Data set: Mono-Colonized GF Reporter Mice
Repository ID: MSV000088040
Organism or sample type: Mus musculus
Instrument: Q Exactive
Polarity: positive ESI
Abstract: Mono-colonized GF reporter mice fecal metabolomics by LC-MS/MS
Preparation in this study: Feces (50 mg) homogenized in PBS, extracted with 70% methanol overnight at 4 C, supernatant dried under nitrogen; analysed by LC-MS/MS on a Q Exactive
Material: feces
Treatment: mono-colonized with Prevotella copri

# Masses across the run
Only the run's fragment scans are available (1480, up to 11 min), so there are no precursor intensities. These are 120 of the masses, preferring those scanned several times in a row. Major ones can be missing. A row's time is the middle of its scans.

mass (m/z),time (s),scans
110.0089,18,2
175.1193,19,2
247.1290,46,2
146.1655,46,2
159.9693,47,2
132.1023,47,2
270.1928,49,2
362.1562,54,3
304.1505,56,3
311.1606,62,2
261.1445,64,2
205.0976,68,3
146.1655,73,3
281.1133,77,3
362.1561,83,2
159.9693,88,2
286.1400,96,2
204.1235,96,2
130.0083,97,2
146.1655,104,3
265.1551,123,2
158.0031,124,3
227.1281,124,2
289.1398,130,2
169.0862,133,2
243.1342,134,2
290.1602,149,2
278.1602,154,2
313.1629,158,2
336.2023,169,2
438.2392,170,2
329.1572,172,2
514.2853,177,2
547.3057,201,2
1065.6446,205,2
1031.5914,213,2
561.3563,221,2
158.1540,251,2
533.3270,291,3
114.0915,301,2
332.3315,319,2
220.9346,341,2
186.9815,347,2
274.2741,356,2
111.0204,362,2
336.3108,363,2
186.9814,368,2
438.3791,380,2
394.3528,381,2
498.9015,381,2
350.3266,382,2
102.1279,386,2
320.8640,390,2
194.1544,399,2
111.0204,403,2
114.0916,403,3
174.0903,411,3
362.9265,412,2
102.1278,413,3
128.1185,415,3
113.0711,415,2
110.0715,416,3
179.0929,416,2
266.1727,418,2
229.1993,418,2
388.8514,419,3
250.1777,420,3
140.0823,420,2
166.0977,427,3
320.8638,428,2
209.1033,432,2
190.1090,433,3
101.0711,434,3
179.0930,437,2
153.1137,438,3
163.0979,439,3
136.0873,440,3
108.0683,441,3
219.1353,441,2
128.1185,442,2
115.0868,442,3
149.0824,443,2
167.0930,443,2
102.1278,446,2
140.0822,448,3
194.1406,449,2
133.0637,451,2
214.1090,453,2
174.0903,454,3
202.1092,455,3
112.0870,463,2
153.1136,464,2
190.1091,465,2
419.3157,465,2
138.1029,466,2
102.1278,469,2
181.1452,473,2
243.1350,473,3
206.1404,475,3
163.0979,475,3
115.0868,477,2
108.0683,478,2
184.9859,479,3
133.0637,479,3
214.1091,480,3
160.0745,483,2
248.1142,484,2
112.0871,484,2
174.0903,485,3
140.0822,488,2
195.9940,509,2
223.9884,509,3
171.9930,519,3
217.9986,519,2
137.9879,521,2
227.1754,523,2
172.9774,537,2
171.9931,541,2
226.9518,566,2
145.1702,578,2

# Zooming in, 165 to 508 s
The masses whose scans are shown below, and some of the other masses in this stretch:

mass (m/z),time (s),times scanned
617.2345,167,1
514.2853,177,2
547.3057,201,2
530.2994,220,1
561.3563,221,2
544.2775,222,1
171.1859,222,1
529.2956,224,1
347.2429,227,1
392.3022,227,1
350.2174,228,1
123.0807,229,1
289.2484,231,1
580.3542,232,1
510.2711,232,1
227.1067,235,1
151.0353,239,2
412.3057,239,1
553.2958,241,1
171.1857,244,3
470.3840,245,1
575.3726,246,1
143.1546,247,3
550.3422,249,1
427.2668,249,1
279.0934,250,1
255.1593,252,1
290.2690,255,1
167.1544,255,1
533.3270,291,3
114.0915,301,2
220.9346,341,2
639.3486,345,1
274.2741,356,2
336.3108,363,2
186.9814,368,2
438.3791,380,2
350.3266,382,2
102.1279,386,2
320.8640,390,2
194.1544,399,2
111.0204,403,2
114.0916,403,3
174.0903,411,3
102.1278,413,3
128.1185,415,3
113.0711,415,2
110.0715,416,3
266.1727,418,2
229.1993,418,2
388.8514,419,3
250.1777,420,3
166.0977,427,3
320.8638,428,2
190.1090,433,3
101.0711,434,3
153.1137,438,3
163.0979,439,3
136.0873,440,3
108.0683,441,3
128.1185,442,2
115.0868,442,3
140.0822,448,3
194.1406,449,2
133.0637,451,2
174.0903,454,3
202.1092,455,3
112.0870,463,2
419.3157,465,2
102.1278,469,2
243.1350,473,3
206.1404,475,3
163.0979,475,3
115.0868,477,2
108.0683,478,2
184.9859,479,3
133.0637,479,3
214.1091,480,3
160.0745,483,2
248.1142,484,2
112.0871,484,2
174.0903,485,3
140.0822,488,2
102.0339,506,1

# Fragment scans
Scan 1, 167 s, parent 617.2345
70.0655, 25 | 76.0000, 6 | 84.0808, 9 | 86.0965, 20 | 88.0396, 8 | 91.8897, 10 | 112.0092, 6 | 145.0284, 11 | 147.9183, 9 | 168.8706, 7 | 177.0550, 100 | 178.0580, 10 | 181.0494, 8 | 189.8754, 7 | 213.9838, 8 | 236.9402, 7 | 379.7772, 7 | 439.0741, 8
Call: Ion C30H37N2O12+, likely [M+H]+ of C30H36N2O12; structure open. A better scan would help confirm this.
Peak formulas, by exact mass: 70.0655 = C4H8N+ | 84.0808 = C5H10N+ | 86.0965 = C5H12N+ | 88.0396 = C3H6NO2+ | 145.0284 = C9H5O2+ | 177.0550 = C10H9O3+ | 181.0494 = C9H9O4+
Ranked candidates for C30H36N2O12 [M+H]+: COc1cc(C=CC(=O)NCCCCNC(=O)C=Cc2ccc(OC3OC(C(=O)O)C(O)C(O)C3O)c(OC)c2)ccc1O (in silico) (18%) | other (82%)

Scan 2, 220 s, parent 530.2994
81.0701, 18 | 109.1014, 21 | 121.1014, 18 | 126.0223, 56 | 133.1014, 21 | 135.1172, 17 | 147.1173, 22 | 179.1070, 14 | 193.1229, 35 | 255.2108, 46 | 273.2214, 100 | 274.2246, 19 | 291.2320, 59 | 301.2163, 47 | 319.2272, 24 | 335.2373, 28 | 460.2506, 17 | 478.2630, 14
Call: Low-mass fragments fit 147.1173 C11H15+, 135.1172 C10H15+, 133.1014 C10H13+, 121.1014 C9H13+, 109.1014 C8H13+, 81.0701 C6H9+. No formula scored well. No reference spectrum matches.

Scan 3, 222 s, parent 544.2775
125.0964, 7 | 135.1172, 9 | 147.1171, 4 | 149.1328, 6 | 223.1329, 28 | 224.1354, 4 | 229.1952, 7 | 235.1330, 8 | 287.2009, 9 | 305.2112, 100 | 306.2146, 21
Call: Best ion formula, uncertain: C26H42NO11+.
Peak formulas, by exact mass: 125.0964 = C8H13O+ | 135.1172 = C10H15+ | 147.1171 = C11H15+ | 149.1328 = C11H17+ | 223.1329 = C13H19O3+ | 229.1952 = C17H25+ | 235.1330 = C14H19O3+ | 287.2009 = C19H27O2+ | 305.2112 = C19H29O3+

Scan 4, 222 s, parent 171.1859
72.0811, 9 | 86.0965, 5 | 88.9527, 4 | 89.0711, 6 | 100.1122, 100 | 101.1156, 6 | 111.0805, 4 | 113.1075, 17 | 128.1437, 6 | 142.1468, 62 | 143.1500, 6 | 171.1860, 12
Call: Ion C10H23N2+, likely [M+H]+ of C10H22N2; structure open.
Peak formulas, by exact mass: 72.0811 = C4H10N+ | 86.0965 = C5H12N+ | 100.1122 = C6H14N+ | 113.1075 = C6H13N2+ | 128.1437 = C8H18N+ | 171.1860 = C10H23N2+ precursor
Ranked candidates for C10H22N2 [M+H]+: N,N,N',N'-tetraethylethene-1,2-diamine, CCN(C=CN(CC)CC)CC (17%) | other (83%)

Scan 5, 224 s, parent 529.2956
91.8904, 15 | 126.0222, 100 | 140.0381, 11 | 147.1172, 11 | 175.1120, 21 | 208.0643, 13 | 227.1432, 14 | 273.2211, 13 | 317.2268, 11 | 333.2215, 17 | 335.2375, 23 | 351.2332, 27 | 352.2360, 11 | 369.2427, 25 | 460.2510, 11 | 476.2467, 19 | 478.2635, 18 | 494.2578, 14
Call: Best ion formula, uncertain: C26H45N2O7S+.
Peak formulas, by exact mass: 126.0222 = C2H8NO3S+ | 140.0381 = C3H10NO3S+ | 147.1172 = C11H15+ | 175.1120 = C12H15O+ | 208.0643 = C7H14NO4S+ | 227.1432 = C16H19O+ | 273.2211 = C19H29O+ | 476.2467 = C26H38NO5S+ | 494.2578 = C26H40NO6S+

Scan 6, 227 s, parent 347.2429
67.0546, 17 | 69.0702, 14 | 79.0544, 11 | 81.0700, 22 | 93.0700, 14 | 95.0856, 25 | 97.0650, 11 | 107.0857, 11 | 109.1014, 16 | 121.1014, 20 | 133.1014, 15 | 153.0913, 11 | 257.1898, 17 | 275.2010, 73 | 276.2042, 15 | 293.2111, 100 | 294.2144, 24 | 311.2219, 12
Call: Ion C18H35O6+, likely [M+H]+ of C18H34O6; structure open. Likely class: Fatty Acyls.
Peak formulas, by exact mass: 67.0546 = C5H7+ | 69.0702 = C5H9+ | 79.0544 = C6H7+ | 81.0700 = C6H9+ | 93.0700 = C7H9+ | 95.0856 = C7H11+ | 97.0650 = C6H9O+ | 107.0857 = C8H11+ | 109.1014 = C8H13+ | 121.1014 = C9H13+ | 133.1014 = C10H13+ | 153.0913 = C9H13O2+ | 257.1898 = C18H25O+ | 275.2010 = C18H27O2+ | 293.2111 = C18H29O3+ | 311.2219 = C18H31O4+

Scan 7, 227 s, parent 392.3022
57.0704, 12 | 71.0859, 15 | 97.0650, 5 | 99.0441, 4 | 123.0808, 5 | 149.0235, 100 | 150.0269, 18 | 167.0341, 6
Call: Low-mass fragments fit 71.0859 C5H11+, 57.0704 C4H9+. No formula scored well. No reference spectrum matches.

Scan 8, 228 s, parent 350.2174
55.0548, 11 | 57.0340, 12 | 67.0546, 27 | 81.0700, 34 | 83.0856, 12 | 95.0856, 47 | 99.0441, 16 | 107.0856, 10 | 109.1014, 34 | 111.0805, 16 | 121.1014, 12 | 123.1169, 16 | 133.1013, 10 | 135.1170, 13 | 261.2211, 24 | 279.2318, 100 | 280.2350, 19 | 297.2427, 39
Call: Best ion formula, uncertain: C16H32NO7+. Another ion of the same compound would help confirm this.
Peak formulas, by exact mass: 55.0548 = C4H7+ | 57.0340 = C3H5O+ | 67.0546 = C5H7+ | 81.0700 = C6H9+ | 83.0856 = C6H11+ | 95.0856 = C7H11+ | 99.0441 = C5H7O2+ | 107.0856 = C8H11+ | 109.1014 = C8H13+ | 111.0805 = C7H11O+ | 121.1014 = C9H13+ | 123.1169 = C9H15+ | 133.1013 = C10H13+ | 135.1170 = C10H15+

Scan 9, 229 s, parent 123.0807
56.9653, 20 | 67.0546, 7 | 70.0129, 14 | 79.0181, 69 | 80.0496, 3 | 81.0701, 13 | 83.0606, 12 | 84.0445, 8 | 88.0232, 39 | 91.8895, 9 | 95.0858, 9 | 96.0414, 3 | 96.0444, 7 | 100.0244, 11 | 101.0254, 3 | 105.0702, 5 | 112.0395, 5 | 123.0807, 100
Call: Ion C8H11O+, likely [M+H]+ of C8H10O; structure open.

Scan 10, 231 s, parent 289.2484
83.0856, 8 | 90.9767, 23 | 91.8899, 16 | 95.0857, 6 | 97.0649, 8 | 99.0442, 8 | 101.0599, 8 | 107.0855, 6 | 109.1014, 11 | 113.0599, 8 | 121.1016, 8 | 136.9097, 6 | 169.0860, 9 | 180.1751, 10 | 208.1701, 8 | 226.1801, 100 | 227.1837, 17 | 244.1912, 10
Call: Best ion formula, uncertain: C15H33N2O3+. May be an in-source fragment.
Peak formulas, by exact mass: 83.0856 = C6H11+ | 95.0857 = C7H11+ | 97.0649 = C6H9O+ | 99.0442 = C5H7O2+ | 101.0599 = C5H9O2+ | 107.0855 = C8H11+ | 109.1014 = C8H13+ | 113.0599 = C6H9O2+ | 121.1016 = C9H13+ | 180.1751 = C12H22N+ | 208.1701 = C13H22NO+ | 226.1801 = C13H24NO2+ | 244.1912 = C13H26NO3+

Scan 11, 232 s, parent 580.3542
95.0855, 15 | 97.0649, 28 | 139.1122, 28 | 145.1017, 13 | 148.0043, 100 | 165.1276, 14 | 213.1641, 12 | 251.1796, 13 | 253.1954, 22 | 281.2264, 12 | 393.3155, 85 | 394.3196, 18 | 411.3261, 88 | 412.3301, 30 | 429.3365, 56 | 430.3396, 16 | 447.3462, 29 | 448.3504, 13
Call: Low-mass fragments fit 165.1276 C11H17O+, 145.1017 C11H13+, 139.1122 C9H15O+, 97.0649 C6H9O+, 95.0855 C7H11+. No formula scored well. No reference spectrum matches.

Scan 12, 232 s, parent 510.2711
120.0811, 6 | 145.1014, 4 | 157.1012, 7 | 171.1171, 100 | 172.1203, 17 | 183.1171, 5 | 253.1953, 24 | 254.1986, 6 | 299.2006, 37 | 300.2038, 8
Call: Best ion formula, uncertain: C26H40NO9+.
Peak formulas, by exact mass: 145.1014 = C11H13+ | 157.1012 = C12H13+ | 171.1171 = C13H15+ | 183.1171 = C14H15+ | 253.1953 = C19H25+ | 299.2006 = C20H27O2+

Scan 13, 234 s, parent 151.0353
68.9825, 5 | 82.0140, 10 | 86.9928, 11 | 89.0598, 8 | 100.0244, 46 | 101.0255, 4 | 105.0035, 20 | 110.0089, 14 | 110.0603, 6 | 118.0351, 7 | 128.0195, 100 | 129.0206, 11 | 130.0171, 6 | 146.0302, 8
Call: Probably not a sample metabolite as such: magnesium adduct ion, MgC5H7N2O2+.

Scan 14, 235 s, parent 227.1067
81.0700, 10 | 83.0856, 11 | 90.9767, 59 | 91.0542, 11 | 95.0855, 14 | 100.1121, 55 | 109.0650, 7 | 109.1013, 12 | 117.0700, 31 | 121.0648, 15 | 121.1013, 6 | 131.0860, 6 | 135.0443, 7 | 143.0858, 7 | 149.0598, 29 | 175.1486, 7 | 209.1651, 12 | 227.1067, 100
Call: Ion C15H15O2+, likely [M+H]+ of C15H14O2; structure open.

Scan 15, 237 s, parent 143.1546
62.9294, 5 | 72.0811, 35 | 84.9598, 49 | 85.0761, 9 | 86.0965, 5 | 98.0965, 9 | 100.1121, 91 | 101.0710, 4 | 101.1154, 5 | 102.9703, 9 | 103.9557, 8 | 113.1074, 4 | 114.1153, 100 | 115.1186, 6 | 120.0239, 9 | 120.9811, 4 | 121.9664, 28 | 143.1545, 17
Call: Ion C8H19N2+, likely [M+H]+ of C8H18N2; structure open.
Peak formulas, by exact mass: 72.0811 = C4H10N+ | 85.0761 = C4H9N2+ | 86.0965 = C5H12N+ | 98.0965 = C6H12N+ | 100.1121 = C6H14N+ | 113.1074 = C6H13N2+ | 143.1545 = C8H19N2+ precursor

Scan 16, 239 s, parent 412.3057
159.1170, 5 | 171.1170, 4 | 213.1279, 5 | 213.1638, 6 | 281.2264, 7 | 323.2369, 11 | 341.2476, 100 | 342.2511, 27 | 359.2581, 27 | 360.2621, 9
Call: [M+NH4]+ of C23H38O5; best candidate, uncertain: Norcholic acid, CC(CC(=O)O)C1CCC2C3C(O)CC4CC(O)CCC4(C)C3CC(O)C12C. Likely class: Steroids and steroid derivatives.
Peak formulas, by exact mass: 159.1170 = C12H15+ | 171.1170 = C13H15+ | 213.1279 = C15H17O+ | 213.1638 = C16H21+ | 281.2264 = C21H29+ | 323.2369 = C23H31O+ | 341.2476 = C23H33O2+ | 359.2581 = C23H35O3+
Ranked candidates for C23H38O5 [M+NH4]+: Norcholic acid, CC(CC(=O)O)C1CCC2C3C(O)CC4CC(O)CCC4(C)C3CC(O)C12C (53%) | CC(CCC(=O)O)C1CCC2C1C(O)CC1C2C(O)CC2CC(O)CCC21C (8%) | CC(CCC(=O)O)C1CCC2C3C(O)CC4CC(O)CCC4C3CC(O)C12C (5%) | Noravicholic acid, CC(CC(=O)O)C1C(O)CC2C3C(O)CC4CC(O)CCC4(C)C3CCC21C (4%) | CC(CCC(=O)O)C1C(O)CC2C1CCC1C2C(O)CC2CC(O)CCC21C (4%) | other (26%)

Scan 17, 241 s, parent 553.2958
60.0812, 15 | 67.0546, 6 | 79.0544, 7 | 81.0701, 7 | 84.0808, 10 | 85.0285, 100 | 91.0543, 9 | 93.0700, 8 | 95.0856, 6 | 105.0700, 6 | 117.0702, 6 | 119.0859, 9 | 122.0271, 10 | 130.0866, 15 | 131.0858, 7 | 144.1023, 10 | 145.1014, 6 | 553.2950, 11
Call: Low-mass fragments fit 145.1014 C11H13+, 144.1023 C7H14NO2+, 131.0858 C10H11+, 130.0866 C6H12NO2+, 119.0859 C9H11+, 117.0702 C9H9+, 105.0700 C8H9+, 95.0856 C7H11+, 93.0700 C7H9+, 91.0543 C7H7+, 85.0285 C4H5O2+, 84.0808 C5H10N+, 81.0701 C6H9+, 79.0544 C6H7+, 67.0546 C5H7+, 60.0812 C3H10N+. Tentative formulas, best first: C28H45N2O7S+, score 0.18. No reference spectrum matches.

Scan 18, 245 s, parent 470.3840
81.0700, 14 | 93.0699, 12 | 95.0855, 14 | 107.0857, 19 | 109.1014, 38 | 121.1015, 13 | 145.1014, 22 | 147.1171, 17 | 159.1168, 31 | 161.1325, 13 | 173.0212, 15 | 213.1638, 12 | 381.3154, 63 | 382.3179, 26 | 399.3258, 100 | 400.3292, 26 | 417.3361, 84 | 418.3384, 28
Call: Ion C27H52NO5+, likely [M+NH4]+ of C27H48O5; structure open. Likely class: Steroids and steroid derivatives.
Peak formulas, by exact mass: 81.0700 = C6H9+ | 93.0699 = C7H9+ | 95.0855 = C7H11+ | 107.0857 = C8H11+ | 109.1014 = C8H13+ | 121.1015 = C9H13+ | 145.1014 = C11H13+ | 147.1171 = C11H15+ | 159.1168 = C12H15+ | 161.1325 = C12H17+ | 213.1638 = C16H21+ | 381.3154 = C27H41O+ | 399.3258 = C27H43O2+ | 417.3361 = C27H45O3+
Ranked candidates for C27H48O5 [M+NH4]+: Latimerol, CC(CCCC(CO)CO)C1CCC2C3C(O)CC4CC(O)CCC4(C)C3CC(O)C12C (18%) | 5beta-Bufol, CC(CCCC(C)(O)CO)C1CCC2C3C(O)CC4CC(O)CCC4(C)C3CC(O)C12C (14%) | 5beta-cholestane-3alpha,7alpha,12alpha,24,26-pentol, CC(CO)C(O)CCC(C)C1CCC2C3C(O)CC4CC(O)CCC4(C)C3CC(O)C12C (6%) | CC(CCCC(CO)CO)C1CCC2C3C(O)CC4CC(O)CCC4(C)C3C(O)CC12C (4%) | other (58%)

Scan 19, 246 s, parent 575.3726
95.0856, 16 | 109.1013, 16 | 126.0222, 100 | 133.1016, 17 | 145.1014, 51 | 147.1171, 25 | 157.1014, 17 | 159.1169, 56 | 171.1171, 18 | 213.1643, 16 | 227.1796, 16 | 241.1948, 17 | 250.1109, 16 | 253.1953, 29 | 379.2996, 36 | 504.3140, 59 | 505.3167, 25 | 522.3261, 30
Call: [M+NH4]+ of C29H51NO7S; a weak lead is CC(CCCC(C)C1CCC2C3C(O)CC4CC(O)CCC4(C)C3CC(O)C12C)C(=O)NCCS(=O)(=O)O or something close to it. Likely class: Steroids and steroid derivatives.
Peak formulas, by exact mass: 95.0856 = C7H11+ | 109.1013 = C8H13+ | 126.0222 = C2H8NO3S+ | 133.1016 = C10H13+ | 145.1014 = C11H13+ | 147.1171 = C11H15+ | 157.1014 = C12H13+ | 159.1169 = C12H15+ | 171.1171 = C13H15+ | 213.1643 = C16H21+ | 227.1796 = C17H23+ | 241.1948 = C18H25+ | 250.1109 = C10H20NO4S+ | 253.1953 = C19H25+ | 504.3140 = C29H46NO4S+ | 522.3261 = C29H48NO5S+
Ranked candidates for C29H51NO7S [M+NH4]+: CC(CCCC(C)C1CCC2C3C(O)CC4CC(O)CCC4(C)C3CC(O)C12C)C(=O)NCCS(=O)(=O)O (27%) | CC(CCCC(C)C1CCC2C3C(O)CC4CC(O)CC(O)C4(C)C3CCC12C)C(=O)NCCS(=O)(=O)O (3%) | other (70%)

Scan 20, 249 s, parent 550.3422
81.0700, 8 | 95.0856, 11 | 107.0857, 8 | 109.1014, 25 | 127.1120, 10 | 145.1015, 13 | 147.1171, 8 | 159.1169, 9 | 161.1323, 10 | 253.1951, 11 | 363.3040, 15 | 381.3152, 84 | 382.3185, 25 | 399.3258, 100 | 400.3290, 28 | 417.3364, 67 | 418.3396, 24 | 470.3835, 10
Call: The ion is C27H52NO8S+.

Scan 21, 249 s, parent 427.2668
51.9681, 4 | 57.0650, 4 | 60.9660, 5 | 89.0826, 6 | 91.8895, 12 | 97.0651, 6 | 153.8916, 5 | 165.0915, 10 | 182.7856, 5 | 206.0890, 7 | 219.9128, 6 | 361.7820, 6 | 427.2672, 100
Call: The ion is C21H40NaO7+. Another ion of the same compound would help confirm this.

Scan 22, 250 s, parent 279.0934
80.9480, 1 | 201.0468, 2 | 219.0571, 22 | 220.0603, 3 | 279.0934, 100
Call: Best ion formula, uncertain: C18H16OP+.

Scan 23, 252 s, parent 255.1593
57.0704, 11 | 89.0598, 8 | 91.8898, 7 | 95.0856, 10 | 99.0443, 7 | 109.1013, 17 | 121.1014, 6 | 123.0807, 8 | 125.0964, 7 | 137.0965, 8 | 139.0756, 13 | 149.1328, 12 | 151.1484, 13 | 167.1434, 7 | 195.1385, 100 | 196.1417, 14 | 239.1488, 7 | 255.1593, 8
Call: Ion C14H23O4+, likely [M+H]+ of C14H22O4; structure open.
Peak formulas, by exact mass: 57.0704 = C4H9+ | 95.0856 = C7H11+ | 99.0443 = C5H7O2+ | 109.1013 = C8H13+ | 121.1014 = C9H13+ | 123.0807 = C8H11O+ | 125.0964 = C8H13O+ | 137.0965 = C9H13O+ | 139.0756 = C8H11O2+ | 149.1328 = C11H17+ | 151.1484 = C11H19+ | 167.1434 = C11H19O+ | 195.1385 = C12H19O2+ | 255.1593 = C14H23O4+ precursor

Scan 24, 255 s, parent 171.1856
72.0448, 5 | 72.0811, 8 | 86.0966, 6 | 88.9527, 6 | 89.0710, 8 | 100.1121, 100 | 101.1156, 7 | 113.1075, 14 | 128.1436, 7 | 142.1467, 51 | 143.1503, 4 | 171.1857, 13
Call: Ion C10H23N2+, likely [M+H]+ of C10H22N2; structure open.
Peak formulas, by exact mass: 72.0811 = C4H10N+ | 86.0966 = C5H12N+ | 100.1121 = C6H14N+ | 113.1075 = C6H13N2+ | 128.1436 = C8H18N+ | 171.1857 = C10H23N2+ precursor
Ranked candidates for C10H22N2 [M+H]+: N,N,N',N'-tetraethylethene-1,2-diamine, CCN(C=CN(CC)CC)CC (17%) | other (83%)

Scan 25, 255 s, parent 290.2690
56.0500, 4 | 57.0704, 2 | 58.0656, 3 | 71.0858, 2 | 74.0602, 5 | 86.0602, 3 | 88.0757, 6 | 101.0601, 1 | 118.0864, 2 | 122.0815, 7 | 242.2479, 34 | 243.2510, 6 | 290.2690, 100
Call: Ion C16H36NO3+, likely [M+H]+ of C16H35NO3; structure open. Likely class: Organonitrogen compounds.
Peak formulas, by exact mass: 56.0500 = C3H6N+ | 57.0704 = C4H9+ | 58.0656 = C3H8N+ | 71.0858 = C5H11+ | 74.0602 = C3H8NO+ | 86.0602 = C4H8NO+ | 88.0757 = C4H10NO+ | 101.0601 = C5H9O2+ | 118.0864 = C5H12NO2+ | 122.0815 = C4H12NO3+ | 242.2479 = C15H32NO+ | 290.2690 = C16H36NO3+ precursor
Ranked candidates for C16H35NO3 [M+H]+: N,N-bis(2-hydroxyethyl)dodecan-1-amine oxide, CCCCCCCCCCCC[N+]([O-])(CCO)CCO (49%) | other (51%)

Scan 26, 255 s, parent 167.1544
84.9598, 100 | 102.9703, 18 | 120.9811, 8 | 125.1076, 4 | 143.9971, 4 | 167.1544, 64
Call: Best ion formula, uncertain: C10H19N2+. The call may need more than this one scan. Much of the strong signal is not assigned to this ion.

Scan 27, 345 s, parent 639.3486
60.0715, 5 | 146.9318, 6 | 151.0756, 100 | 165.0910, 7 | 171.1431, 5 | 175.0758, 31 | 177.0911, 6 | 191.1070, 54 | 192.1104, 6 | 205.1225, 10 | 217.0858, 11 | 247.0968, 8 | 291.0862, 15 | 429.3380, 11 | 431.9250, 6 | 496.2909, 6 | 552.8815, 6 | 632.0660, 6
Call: Tentative formulas, best first: C32H51N2O11+, score 0.20. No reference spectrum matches.

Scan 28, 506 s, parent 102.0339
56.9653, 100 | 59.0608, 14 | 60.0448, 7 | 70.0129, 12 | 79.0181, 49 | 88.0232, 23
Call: No formula scored well. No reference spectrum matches.

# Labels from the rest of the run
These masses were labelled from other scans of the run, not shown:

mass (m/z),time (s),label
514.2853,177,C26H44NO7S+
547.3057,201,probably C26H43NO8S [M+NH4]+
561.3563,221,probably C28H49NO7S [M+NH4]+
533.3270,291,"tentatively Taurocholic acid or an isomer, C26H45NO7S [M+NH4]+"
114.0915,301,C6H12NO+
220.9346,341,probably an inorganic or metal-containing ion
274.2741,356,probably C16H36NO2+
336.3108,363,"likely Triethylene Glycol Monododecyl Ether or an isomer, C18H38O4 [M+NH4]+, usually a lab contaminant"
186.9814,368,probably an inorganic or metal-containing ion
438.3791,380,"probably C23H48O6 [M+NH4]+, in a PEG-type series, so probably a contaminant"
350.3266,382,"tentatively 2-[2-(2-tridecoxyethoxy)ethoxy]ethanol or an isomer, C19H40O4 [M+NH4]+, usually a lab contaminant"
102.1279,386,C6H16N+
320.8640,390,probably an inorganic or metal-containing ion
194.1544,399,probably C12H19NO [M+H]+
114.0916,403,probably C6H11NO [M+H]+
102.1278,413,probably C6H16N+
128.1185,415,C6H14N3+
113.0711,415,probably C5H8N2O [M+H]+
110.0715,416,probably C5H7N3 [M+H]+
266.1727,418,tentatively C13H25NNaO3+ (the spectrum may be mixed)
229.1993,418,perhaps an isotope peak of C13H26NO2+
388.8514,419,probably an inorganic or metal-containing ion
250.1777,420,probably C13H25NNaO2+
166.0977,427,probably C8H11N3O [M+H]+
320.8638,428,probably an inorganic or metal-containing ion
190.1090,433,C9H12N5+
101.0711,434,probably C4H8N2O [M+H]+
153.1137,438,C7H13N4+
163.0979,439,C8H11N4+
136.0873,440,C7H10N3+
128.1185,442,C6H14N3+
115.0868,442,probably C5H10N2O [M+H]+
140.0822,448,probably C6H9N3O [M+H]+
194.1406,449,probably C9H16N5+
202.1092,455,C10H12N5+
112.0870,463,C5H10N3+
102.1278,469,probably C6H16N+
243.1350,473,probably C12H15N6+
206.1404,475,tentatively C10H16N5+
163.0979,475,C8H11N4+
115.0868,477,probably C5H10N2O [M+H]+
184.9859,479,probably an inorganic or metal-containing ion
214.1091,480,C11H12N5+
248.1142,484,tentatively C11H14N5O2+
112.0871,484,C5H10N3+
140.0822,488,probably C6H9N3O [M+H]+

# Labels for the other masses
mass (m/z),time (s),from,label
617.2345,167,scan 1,probably C30H36N2O12 [M+H]+
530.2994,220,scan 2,unknown
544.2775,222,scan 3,tentatively C26H42NO11+
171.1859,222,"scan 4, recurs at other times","probably C10H22N2 [M+H]+ (perhaps background, or a peak's tail)"
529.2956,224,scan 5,tentatively C26H45N2O7S+
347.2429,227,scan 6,probably C18H34O6 [M+H]+
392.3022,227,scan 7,unknown
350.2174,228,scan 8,tentatively C16H32NO7+
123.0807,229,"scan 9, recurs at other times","probably C8H10O [M+H]+ (perhaps background, or a peak's tail)"
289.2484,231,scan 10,tentatively C15H33N2O3+
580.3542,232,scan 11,unknown
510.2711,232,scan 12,tentatively C26H40NO9+
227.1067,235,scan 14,probably C15H14O2 [M+H]+
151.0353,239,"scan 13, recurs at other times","probably a magnesium adduct ion (perhaps background, or a peak's tail)"
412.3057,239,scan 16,"tentatively Norcholic acid, C23H38O5 [M+NH4]+"
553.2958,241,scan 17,unknown
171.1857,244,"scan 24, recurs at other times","probably C10H22N2 [M+H]+ (perhaps background, or a peak's tail)"
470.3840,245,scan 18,probably C27H48O5 [M+NH4]+
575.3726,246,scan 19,"tentatively CC(CCCC(C)C1CCC2C3C(O)CC4CC(O)CCC4(C)C3CC(O)C12C)C(=O)NCCS(=O)(=O)O or an isomer, C29H51NO7S [M+NH4]+"
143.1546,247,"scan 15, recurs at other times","probably C8H18N2 [M+H]+ (perhaps background, or a peak's tail)"
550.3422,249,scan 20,probably C27H52NO8S+
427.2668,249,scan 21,probably C21H40NaO7+
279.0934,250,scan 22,tentatively C18H16OP+
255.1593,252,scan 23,probably C14H22O4 [M+H]+
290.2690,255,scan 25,probably C16H35NO3 [M+H]+
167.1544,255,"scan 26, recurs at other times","tentatively C10H19N2+ (the spectrum may be mixed) (perhaps background, or a peak's tail)"
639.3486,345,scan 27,unknown
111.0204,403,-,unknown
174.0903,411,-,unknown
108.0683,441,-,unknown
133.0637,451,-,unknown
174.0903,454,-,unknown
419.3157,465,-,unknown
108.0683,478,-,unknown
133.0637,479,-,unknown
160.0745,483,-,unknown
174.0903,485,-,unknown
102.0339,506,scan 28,unknown